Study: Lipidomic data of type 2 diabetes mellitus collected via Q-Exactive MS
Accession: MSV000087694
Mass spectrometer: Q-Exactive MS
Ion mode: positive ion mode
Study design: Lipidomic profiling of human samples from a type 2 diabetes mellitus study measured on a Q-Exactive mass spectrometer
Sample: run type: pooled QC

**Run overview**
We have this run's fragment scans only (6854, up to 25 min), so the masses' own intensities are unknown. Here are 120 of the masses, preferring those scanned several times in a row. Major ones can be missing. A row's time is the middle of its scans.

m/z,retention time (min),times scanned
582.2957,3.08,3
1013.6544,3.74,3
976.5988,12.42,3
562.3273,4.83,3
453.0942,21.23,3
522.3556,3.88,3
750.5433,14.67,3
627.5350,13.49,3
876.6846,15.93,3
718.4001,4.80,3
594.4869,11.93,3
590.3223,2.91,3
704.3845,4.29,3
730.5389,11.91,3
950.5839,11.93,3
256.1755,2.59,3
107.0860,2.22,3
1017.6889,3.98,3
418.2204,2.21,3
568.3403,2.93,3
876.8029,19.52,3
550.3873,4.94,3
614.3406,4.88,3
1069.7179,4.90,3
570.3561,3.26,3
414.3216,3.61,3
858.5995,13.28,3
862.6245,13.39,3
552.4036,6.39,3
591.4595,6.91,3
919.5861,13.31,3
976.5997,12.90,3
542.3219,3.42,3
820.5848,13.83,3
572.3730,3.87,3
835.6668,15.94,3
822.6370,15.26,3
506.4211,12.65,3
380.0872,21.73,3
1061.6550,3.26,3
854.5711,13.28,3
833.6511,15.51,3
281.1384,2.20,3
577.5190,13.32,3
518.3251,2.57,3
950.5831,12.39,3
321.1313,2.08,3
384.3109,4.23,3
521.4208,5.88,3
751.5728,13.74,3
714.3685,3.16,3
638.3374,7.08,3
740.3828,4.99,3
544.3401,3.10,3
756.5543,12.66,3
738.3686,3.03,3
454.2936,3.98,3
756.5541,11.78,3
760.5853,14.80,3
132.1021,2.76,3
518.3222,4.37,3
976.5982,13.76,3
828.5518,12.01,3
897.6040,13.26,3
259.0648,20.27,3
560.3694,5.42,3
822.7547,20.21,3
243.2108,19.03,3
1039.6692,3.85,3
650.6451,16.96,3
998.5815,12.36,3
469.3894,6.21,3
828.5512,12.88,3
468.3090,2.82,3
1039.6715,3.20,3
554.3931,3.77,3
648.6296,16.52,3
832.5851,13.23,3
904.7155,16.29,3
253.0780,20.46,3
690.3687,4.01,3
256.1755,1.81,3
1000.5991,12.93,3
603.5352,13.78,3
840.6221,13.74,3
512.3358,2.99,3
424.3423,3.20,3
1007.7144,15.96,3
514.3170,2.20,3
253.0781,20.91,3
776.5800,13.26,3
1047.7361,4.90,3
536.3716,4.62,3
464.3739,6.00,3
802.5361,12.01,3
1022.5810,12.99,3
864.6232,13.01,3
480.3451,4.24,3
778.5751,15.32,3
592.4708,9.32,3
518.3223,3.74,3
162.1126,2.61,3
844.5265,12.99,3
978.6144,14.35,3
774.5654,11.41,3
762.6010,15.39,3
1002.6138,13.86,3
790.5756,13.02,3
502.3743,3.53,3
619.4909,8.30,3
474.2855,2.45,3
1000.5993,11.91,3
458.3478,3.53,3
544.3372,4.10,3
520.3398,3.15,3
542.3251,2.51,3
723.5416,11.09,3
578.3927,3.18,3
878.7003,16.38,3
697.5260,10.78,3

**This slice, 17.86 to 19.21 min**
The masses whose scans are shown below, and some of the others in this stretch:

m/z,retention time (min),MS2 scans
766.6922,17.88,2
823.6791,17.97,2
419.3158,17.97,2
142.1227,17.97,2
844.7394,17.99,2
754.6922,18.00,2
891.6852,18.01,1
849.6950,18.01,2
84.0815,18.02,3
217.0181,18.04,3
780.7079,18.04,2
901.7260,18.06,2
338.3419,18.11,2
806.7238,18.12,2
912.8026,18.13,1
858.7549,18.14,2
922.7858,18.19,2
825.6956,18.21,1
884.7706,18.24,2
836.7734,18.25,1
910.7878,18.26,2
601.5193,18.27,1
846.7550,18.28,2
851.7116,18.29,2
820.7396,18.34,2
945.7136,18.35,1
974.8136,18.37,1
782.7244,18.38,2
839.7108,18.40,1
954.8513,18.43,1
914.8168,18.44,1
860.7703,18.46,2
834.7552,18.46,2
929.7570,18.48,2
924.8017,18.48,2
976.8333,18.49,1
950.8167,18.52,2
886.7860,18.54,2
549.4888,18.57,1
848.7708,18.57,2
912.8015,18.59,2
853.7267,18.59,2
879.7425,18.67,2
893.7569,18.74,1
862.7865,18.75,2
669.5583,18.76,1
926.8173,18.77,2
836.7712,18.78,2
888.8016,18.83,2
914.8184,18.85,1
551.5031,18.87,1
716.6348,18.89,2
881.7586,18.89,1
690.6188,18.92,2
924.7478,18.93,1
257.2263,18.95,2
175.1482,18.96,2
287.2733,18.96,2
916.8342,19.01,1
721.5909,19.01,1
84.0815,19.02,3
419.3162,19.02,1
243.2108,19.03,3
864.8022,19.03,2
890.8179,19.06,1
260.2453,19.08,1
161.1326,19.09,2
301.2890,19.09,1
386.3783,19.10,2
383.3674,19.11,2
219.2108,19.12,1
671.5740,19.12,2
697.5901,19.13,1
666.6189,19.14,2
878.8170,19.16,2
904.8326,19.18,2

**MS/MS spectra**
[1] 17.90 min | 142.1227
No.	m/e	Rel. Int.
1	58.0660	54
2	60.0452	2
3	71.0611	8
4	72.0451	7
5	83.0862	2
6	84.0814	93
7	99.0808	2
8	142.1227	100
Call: Ion C8H16NO+, likely [M+H]+ of C8H15NO; structure open.
Peak formulas, by exact mass:
58.0660: C3H8N+ (C5H8O lost)
72.0451: C3H6NO+ (C5H10 lost)
84.0814: C5H10N+ (C3H6O lost)
142.1227: C8H16NO+ precursor

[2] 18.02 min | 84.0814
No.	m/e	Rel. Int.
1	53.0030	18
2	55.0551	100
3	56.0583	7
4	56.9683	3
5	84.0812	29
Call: Ion formula probably C5H10N+.
Peak formulas, by exact mass:
55.0551: C4H7+ (CH3N lost)
84.0812: C5H10N+ precursor

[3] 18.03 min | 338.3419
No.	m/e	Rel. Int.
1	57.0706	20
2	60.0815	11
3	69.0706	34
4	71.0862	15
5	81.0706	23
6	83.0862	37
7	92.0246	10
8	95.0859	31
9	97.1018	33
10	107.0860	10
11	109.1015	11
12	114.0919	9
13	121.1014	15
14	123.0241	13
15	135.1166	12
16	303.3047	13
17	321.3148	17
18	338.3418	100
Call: Ion C22H44NO+, likely [M+H]+ of C22H43NO; structure open. Likely class: Fatty Acyls.
Peak formulas, by exact mass:
57.0706: C4H9+
60.0815: C3H10N+
69.0706: C5H9+
71.0862: C5H11+
81.0706: C6H9+
83.0862: C6H11+
95.0859: C7H11+
97.1018: C7H13+
107.0860: C8H11+
109.1015: C8H13+
114.0919: C6H12NO+
121.1014: C9H13+
135.1166: C10H15+
338.3418: C22H44NO+ precursor

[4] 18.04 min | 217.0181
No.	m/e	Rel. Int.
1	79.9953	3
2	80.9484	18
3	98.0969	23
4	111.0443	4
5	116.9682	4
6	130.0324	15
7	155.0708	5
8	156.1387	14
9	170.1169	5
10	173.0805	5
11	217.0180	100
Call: Reads as inorganic or metal-containing ion. A better scan would help confirm this.

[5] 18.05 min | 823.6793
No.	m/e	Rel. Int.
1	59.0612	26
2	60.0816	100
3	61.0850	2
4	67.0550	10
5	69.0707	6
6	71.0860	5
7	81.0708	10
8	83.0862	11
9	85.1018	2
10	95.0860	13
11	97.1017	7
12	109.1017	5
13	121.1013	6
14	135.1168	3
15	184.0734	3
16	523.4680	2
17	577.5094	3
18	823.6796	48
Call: Ion formula probably C51H92NaO6+. A better scan would help confirm this. Much of the strong signal is not assigned to this ion.

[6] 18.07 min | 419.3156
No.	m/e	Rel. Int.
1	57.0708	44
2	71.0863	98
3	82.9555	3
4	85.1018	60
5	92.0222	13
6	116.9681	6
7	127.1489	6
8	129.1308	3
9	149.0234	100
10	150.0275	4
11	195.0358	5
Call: Ion C26H43O4+, likely [M+H]+ of C26H42O4; structure open.
Peak formulas, by exact mass:
57.0708: C4H9+
71.0863: C5H11+
85.1018: C6H13+
127.1489: C9H19+
149.0234: C8H5O3+

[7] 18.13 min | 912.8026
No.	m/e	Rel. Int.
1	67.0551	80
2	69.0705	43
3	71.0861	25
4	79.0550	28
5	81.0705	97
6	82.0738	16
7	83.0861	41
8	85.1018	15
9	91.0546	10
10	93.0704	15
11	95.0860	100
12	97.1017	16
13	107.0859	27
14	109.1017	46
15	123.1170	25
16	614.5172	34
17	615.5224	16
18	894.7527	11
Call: The ion is C58H106NO6+. Likely class: Glycerolipids.
Peak formulas, by exact mass:
67.0551: C5H7+
69.0705: C5H9+
71.0861: C5H11+
79.0550: C6H7+
81.0705: C6H9+
83.0861: C6H11+
85.1018: C6H13+
91.0546: C7H7+
93.0704: C7H9+
95.0860: C7H11+
97.1017: C7H13+
107.0859: C8H11+
109.1017: C8H13+
123.1170: C9H15+
614.5172: C39H68NO4+

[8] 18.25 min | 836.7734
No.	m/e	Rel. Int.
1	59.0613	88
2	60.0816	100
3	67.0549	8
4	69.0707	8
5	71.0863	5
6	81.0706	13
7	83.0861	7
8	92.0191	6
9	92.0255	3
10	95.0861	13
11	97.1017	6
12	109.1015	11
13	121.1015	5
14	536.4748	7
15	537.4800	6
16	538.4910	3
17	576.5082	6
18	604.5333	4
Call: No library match. Formula: undetermined. Low-mass fragments fit 109.1015 C8H13+, 97.1017 C7H13+, 95.0861 C7H11+, 83.0861 C6H11+, 81.0706 C6H9+, 67.0549 C5H7+.

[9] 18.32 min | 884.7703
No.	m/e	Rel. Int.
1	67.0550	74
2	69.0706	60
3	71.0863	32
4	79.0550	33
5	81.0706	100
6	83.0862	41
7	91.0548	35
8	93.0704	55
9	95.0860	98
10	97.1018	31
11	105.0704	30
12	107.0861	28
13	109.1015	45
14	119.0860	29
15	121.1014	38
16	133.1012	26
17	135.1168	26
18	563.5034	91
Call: Lipid: TG 53:5 (C56H98O6, [M+NH4]+). Only the total of carbons and double bonds is known.
Peak formulas, by exact mass:
67.0550: C5H7+
69.0706: C5H9+
71.0863: C5H11+
79.0550: C6H7+
81.0706: C6H9+
83.0862: C6H11+
91.0548: C7H7+
93.0704: C7H9+
95.0860: C7H11+
97.1018: C7H13+
105.0704: C8H9+
107.0861: C8H11+
109.1015: C8H13+
119.0860: C9H11+
121.1014: C9H13+
133.1012: C10H13+
135.1168: C10H15+

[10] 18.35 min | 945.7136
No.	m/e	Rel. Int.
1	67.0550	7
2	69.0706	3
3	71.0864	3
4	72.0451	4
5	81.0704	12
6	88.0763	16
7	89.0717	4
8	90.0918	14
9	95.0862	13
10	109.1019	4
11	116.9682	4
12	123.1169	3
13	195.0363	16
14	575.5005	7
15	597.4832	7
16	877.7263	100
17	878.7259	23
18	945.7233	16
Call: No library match. Formula: undetermined. Low-mass fragments fit 95.0862 C7H11+, 90.0918 C4H12NO+, 88.0763 C4H10NO+, 81.0704 C6H9+.

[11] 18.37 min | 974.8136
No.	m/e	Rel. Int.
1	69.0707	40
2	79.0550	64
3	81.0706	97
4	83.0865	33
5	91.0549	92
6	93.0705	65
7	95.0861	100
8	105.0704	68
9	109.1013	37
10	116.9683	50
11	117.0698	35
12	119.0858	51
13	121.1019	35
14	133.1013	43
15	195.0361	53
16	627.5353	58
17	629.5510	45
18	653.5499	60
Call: Ion formula probably C63H108NO6+.
Peak formulas, by exact mass:
69.0707: C5H9+
79.0550: C6H7+
81.0706: C6H9+
83.0865: C6H11+
91.0549: C7H7+
93.0705: C7H9+
95.0861: C7H11+
105.0704: C8H9+
109.1013: C8H13+
117.0698: C9H9+
119.0858: C9H11+
121.1019: C9H13+
133.1013: C10H13+
627.5353: C41H71O4+
629.5510: C41H73O4+

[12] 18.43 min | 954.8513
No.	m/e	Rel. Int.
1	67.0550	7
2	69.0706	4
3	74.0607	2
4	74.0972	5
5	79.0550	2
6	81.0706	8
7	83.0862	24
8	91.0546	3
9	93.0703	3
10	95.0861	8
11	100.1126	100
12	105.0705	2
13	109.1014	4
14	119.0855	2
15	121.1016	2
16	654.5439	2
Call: The ion is C61H112NO6+. Likely class: Glycerolipids.
Peak formulas, by exact mass:
67.0550: C5H7+
81.0706: C6H9+
83.0862: C6H11+
95.0861: C7H11+
109.1014: C8H13+

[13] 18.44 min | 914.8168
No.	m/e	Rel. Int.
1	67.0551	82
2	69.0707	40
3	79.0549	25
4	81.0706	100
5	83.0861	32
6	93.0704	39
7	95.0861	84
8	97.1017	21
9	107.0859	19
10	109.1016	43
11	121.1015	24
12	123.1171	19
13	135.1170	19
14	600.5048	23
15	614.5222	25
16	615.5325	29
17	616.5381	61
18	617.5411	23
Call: The ion is C58H108NO6+. Likely class: Glycerolipids.
Peak formulas, by exact mass:
67.0551: C5H7+
69.0707: C5H9+
79.0549: C6H7+
81.0706: C6H9+
83.0861: C6H11+
93.0704: C7H9+
95.0861: C7H11+
97.1017: C7H13+
107.0859: C8H11+
109.1016: C8H13+
121.1015: C9H13+
123.1171: C9H15+
135.1170: C10H15+

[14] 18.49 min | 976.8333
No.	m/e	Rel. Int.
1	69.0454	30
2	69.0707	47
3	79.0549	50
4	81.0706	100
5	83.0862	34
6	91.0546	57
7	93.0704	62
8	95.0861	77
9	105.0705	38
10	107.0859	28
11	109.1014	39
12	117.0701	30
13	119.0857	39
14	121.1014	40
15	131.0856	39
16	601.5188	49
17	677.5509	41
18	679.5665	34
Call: The ion is C63H110NO6+. Likely class: Glycerolipids.
Peak formulas, by exact mass:
69.0707: C5H9+
79.0549: C6H7+
81.0706: C6H9+
83.0862: C6H11+
91.0546: C7H7+
93.0704: C7H9+
95.0861: C7H11+
105.0705: C8H9+
107.0859: C8H11+
109.1014: C8H13+
117.0701: C9H9+
119.0857: C9H11+
121.1014: C9H13+
131.0856: C10H11+
677.5509: C45H73O4+
679.5665: C45H75O4+

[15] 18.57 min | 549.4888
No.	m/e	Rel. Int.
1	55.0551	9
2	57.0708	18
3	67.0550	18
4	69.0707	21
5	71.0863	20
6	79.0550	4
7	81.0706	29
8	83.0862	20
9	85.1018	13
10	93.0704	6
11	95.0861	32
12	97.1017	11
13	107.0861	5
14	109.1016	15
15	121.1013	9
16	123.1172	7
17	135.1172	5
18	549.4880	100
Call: Ion C35H65O4+, likely [M+H-H2O]+ of C35H66O5; structure open. Likely class: Glycerolipids.
Peak formulas, by exact mass:
55.0551: C4H7+
57.0708: C4H9+
67.0550: C5H7+
69.0707: C5H9+
71.0863: C5H11+
79.0550: C6H7+
81.0706: C6H9+
83.0862: C6H11+
85.1018: C6H13+
93.0704: C7H9+
95.0861: C7H11+
97.1017: C7H13+
107.0861: C8H11+
109.1016: C8H13+
121.1013: C9H13+
123.1172: C9H15+
135.1172: C10H15+
549.4880: C35H65O4+ precursor

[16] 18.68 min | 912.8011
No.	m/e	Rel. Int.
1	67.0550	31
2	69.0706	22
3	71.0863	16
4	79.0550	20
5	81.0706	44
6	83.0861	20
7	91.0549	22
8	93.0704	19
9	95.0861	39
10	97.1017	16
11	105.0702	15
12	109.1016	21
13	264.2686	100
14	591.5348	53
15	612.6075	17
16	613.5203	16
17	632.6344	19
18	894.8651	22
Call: The ion is C58H106NO6+.
Peak formulas, by exact mass:
67.0550: C5H7+
69.0706: C5H9+
71.0863: C5H11+
79.0550: C6H7+
81.0706: C6H9+
83.0861: C6H11+
91.0549: C7H7+
93.0704: C7H9+
95.0861: C7H11+
97.1017: C7H13+
105.0702: C8H9+
109.1016: C8H13+
264.2686: C18H34N+
613.5203: C40H69O4+

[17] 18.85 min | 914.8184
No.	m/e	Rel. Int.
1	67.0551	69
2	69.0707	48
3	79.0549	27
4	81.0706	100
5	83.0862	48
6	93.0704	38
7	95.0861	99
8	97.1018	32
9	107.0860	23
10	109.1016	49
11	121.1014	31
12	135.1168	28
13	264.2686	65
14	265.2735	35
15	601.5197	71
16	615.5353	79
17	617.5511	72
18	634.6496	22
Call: The ion is C58H108NO6+.
Peak formulas, by exact mass:
67.0551: C5H7+
69.0707: C5H9+
79.0549: C6H7+
81.0706: C6H9+
83.0862: C6H11+
93.0704: C7H9+
95.0861: C7H11+
97.1018: C7H13+
107.0860: C8H11+
109.1016: C8H13+
121.1014: C9H13+
135.1168: C10H15+
264.2686: C18H34N+
601.5197: C39H69O4+
615.5353: C40H71O4+
617.5511: C40H73O4+

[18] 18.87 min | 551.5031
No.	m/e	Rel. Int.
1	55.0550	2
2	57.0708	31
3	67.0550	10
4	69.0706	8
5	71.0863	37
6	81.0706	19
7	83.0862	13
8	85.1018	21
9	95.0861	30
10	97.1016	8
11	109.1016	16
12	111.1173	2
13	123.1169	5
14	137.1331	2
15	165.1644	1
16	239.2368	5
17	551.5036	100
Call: The ion is C35H67O4+. Likely class: Glycerolipids.
Peak formulas, by exact mass:
55.0550: C4H7+
57.0708: C4H9+
67.0550: C5H7+
69.0706: C5H9+
71.0863: C5H11+
81.0706: C6H9+
83.0862: C6H11+
85.1018: C6H13+
95.0861: C7H11+
97.1016: C7H13+
109.1016: C8H13+
111.1173: C8H15+
123.1169: C9H15+
137.1331: C10H17+
551.5036: C35H67O4+ precursor

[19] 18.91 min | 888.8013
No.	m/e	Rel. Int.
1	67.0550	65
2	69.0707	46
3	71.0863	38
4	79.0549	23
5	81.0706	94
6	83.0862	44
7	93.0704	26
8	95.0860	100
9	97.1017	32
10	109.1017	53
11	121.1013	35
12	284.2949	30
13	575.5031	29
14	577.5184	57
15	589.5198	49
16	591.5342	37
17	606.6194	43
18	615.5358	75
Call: The ion is C56H106NO6+. Likely class: Glycerolipids.
Peak formulas, by exact mass:
67.0550: C5H7+
69.0707: C5H9+
71.0863: C5H11+
79.0549: C6H7+
81.0706: C6H9+
83.0862: C6H11+
93.0704: C7H9+
95.0860: C7H11+
97.1017: C7H13+
109.1017: C8H13+
121.1013: C9H13+
284.2949: C18H38NO+
589.5198: C38H69O4+
606.6194: C40H80NO2+
615.5358: C40H71O4+

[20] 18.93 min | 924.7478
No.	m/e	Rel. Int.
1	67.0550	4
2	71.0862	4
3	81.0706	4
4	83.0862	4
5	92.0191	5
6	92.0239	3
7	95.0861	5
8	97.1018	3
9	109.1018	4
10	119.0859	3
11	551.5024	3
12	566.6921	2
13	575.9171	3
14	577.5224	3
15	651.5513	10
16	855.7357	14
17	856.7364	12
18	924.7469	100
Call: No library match. Formula: undetermined. Low-mass fragments fit 119.0859 C9H11+, 109.1018 C8H13+, 97.1018 C7H13+, 95.0861 C7H11+, 83.0862 C6H11+, 81.0706 C6H9+, 71.0862 C5H11+.

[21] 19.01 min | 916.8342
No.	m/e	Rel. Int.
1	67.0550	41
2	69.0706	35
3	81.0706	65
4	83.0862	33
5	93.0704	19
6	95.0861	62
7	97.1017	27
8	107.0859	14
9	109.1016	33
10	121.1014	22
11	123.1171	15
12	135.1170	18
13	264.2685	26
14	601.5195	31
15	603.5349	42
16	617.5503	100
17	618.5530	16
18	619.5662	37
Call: triacylglycerol; TG 55:3; C58H106O6; [M+NH4]+.
Peak formulas, by exact mass:
67.0550: C5H7+
69.0706: C5H9+
81.0706: C6H9+
83.0862: C6H11+
93.0704: C7H9+
95.0861: C7H11+
97.1017: C7H13+
107.0859: C8H11+
109.1016: C8H13+
121.1014: C9H13+
123.1171: C9H15+
135.1170: C10H15+
601.5195: C39H69O4+

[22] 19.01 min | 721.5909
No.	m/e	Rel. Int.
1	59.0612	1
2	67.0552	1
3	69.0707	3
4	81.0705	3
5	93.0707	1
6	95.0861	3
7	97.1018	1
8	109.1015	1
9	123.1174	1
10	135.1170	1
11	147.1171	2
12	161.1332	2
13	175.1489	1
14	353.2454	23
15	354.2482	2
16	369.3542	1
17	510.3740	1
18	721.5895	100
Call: A weak lead: CE 22:5, C49H78O2, [M+Na]+.
Peak formulas, by exact mass:
67.0552: C5H7+
69.0707: C5H9+
81.0705: C6H9+
93.0707: C7H9+
95.0861: C7H11+
97.1018: C7H13+
109.1015: C8H13+
123.1174: C9H15+
135.1170: C10H15+
147.1171: C11H15+
161.1332: C12H17+
175.1489: C13H19+
353.2454: C22H34NaO2+
721.5895: C49H78NaO2+ precursor

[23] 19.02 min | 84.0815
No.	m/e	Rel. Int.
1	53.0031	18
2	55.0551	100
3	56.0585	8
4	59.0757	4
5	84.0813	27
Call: Ion formula probably C5H10N+.
Peak formulas, by exact mass:
55.0551: C4H7+ (CH3N lost)
84.0813: C5H10N+ precursor

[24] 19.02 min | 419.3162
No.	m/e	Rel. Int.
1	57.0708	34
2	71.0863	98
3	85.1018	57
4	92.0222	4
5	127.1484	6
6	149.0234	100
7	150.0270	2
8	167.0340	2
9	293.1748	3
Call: Ion C26H43O4+, likely [M+H]+ of C26H42O4; structure open. Likely class: Benzene and substituted derivatives.
Peak formulas, by exact mass:
57.0708: C4H9+
71.0863: C5H11+
85.1018: C6H13+
127.1484: C9H19+
149.0234: C8H5O3+

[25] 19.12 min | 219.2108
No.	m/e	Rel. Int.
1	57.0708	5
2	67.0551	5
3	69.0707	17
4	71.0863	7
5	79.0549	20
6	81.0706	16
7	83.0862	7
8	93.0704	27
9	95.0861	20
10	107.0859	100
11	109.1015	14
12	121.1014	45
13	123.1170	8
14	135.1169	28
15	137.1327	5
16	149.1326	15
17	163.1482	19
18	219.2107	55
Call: The ion is C16H27+.
Structure candidates for C16H28O [M+H-H2O]+, most likely first:
1-(2-ethylcyclopropyl)undeca-2,4-dien-6-ol, CCCCCC(O)C=CC=CCC1CC1CC 0.08
CCC=CCC=CC=CC(O)CCCCCC (in silico) 0.04
other 0.88
Peak formulas, by exact mass:
57.0708: C4H9+
67.0551: C5H7+
69.0707: C5H9+
71.0863: C5H11+
79.0549: C6H7+
81.0706: C6H9+
83.0862: C6H11+
93.0704: C7H9+
95.0861: C7H11+
107.0859: C8H11+
109.1015: C8H13+
121.1014: C9H13+ (C7H14 lost)
123.1170: C9H15+ (C7H12 lost)
135.1169: C10H15+ (C6H12 lost)
137.1327: C10H17+ (C6H10 lost)
149.1326: C11H17+ (C5H10 lost)
163.1482: C12H19+ (C4H8 lost)
219.2107: C16H27+ precursor

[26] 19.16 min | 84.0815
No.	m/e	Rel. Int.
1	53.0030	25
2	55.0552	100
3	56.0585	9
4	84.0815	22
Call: Ion formula probably C5H10N+.
Peak formulas, by exact mass:
55.0552: C4H7+ (CH3N lost)
84.0815: C5H10N+ precursor

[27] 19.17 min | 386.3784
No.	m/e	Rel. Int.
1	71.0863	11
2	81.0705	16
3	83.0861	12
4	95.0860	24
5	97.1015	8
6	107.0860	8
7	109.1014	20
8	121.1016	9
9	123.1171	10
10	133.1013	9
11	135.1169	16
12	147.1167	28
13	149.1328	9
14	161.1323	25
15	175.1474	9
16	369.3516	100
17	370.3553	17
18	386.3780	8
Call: The ion is C27H48N+. Likely class: Steroids and steroid derivatives.
Peak formulas, by exact mass:
71.0863: C5H11+
81.0705: C6H9+
83.0861: C6H11+
95.0860: C7H11+
97.1015: C7H13+
107.0860: C8H11+
109.1014: C8H13+
121.1016: C9H13+
123.1171: C9H15+
133.1013: C10H13+
135.1169: C10H15+
147.1167: C11H15+
149.1328: C11H17+
161.1323: C12H17+
386.3780: C27H48N+ precursor

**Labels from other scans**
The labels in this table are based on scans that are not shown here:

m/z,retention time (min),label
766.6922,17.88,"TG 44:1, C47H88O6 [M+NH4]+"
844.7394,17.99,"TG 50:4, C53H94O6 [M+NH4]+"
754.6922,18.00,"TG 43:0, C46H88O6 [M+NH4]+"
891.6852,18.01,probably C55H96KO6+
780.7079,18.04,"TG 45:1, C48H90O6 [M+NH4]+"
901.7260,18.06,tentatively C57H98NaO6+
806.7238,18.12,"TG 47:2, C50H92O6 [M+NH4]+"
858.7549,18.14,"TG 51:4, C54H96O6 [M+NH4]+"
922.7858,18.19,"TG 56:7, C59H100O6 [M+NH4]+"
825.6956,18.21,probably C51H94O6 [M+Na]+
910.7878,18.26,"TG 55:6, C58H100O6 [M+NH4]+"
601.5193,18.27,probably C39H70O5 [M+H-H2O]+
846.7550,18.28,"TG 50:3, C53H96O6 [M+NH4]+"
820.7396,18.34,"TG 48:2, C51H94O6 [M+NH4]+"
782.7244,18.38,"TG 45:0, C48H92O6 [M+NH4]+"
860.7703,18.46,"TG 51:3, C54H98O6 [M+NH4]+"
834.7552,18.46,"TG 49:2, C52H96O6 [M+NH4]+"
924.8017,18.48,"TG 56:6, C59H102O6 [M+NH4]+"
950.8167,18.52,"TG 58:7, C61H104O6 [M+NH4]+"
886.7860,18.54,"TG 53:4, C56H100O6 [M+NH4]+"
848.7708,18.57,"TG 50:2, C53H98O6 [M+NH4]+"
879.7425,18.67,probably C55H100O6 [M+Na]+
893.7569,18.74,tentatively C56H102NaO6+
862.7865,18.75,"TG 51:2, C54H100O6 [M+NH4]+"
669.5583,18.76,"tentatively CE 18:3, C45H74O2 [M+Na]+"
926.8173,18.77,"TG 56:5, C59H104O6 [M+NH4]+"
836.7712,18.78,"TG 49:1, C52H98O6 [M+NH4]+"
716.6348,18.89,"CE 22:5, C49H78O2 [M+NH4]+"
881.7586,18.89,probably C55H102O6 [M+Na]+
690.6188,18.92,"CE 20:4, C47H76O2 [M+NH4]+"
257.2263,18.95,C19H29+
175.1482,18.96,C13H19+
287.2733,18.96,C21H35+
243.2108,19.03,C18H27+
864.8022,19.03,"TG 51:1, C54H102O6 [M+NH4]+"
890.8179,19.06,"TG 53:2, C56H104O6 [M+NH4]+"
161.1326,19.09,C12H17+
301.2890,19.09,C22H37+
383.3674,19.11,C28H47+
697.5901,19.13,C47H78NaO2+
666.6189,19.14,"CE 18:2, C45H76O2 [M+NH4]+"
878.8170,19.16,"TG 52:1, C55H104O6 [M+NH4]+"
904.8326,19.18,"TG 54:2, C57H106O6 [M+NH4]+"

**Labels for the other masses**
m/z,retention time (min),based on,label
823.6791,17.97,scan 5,tentatively C51H92NaO6+ (the spectrum may be mixed)
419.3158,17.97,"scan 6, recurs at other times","probably C26H42O4 [M+H]+ (perhaps background, or a peak's tail)"
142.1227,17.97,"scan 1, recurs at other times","probably C8H15NO [M+H]+ (perhaps background, or a peak's tail)"
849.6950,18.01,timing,probably [M+Na]+ of the molecule that gives 844.7394 (TG 50:4)
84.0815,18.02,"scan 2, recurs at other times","tentatively C5H10N+ (perhaps background, or a peak's tail)"
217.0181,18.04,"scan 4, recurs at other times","probably an inorganic or metal-containing ion (perhaps background, or a peak's tail)"
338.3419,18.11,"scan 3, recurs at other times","probably C22H43NO [M+H]+ (perhaps background, or a peak's tail)"
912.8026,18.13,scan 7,C58H106NO6+
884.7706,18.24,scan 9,"TG 53:5, C56H98O6 [M+NH4]+"
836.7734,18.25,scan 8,unknown
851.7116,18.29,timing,probably [M+Na]+ of the molecule that gives 846.7550 (TG 50:3)
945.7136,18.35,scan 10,unknown
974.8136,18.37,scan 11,tentatively C63H108NO6+
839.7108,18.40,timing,probably [M+Na]+ of the molecule that gives 834.7552 (TG 49:2)
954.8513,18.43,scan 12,C61H112NO6+
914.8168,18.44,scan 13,C58H108NO6+
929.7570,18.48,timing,probably [M+Na]+ of the molecule that gives 924.8017 (TG 56:6)
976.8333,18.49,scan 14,C63H110NO6+
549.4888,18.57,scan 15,probably C35H66O5 [M+H-H2O]+
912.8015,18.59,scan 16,C58H106NO6+
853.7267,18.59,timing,probably [M+Na]+ of the molecule that gives 848.7708 (TG 50:2)
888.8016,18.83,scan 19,C56H106NO6+
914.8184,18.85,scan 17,C58H108NO6+
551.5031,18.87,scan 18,C35H67O4+
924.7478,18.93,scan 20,unknown
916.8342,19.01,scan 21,"TG 55:3, C58H106O6 [M+NH4]+"
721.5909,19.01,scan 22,"tentatively CE 22:5, C49H78O2 [M+Na]+"
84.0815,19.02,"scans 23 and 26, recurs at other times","tentatively C5H10N+ (perhaps background, or a peak's tail)"
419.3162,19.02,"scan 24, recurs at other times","probably C26H42O4 [M+H]+ (perhaps background, or a peak's tail)"
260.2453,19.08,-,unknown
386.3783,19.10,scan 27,C27H48N+
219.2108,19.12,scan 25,C16H27+
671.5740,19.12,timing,probably [M+Na]+ of the molecule that gives 666.6189 (CE 18:2)

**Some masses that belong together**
- At 17.99 min, 2 masses probably come from one molecule, TG 50:4 (C53H94O6): 844.7394 [M+NH4]+ and 849.6950 [M+Na]+.
- At 18.28 min, 2 masses probably come from one molecule, TG 50:3 (C53H96O6): 846.7550 [M+NH4]+ and 851.7116 [M+Na]+.
- At 18.46 min, 2 masses probably come from one molecule, TG 49:2 (C52H96O6): 834.7552 [M+NH4]+ and 839.7108 [M+Na]+.
- At 18.48 min, 2 masses probably come from one molecule, TG 56:6 (C59H102O6): 924.8017 [M+NH4]+ and 929.7570 [M+Na]+.
- At 18.57 min, 2 masses probably come from one molecule, TG 50:2 (C53H98O6): 848.7708 [M+NH4]+ and 853.7267 [M+Na]+.
- At 19.14 min, 2 masses probably come from one molecule, CE 18:2 (C45H76O2): 666.6189 [M+NH4]+ and 671.5740 [M+Na]+.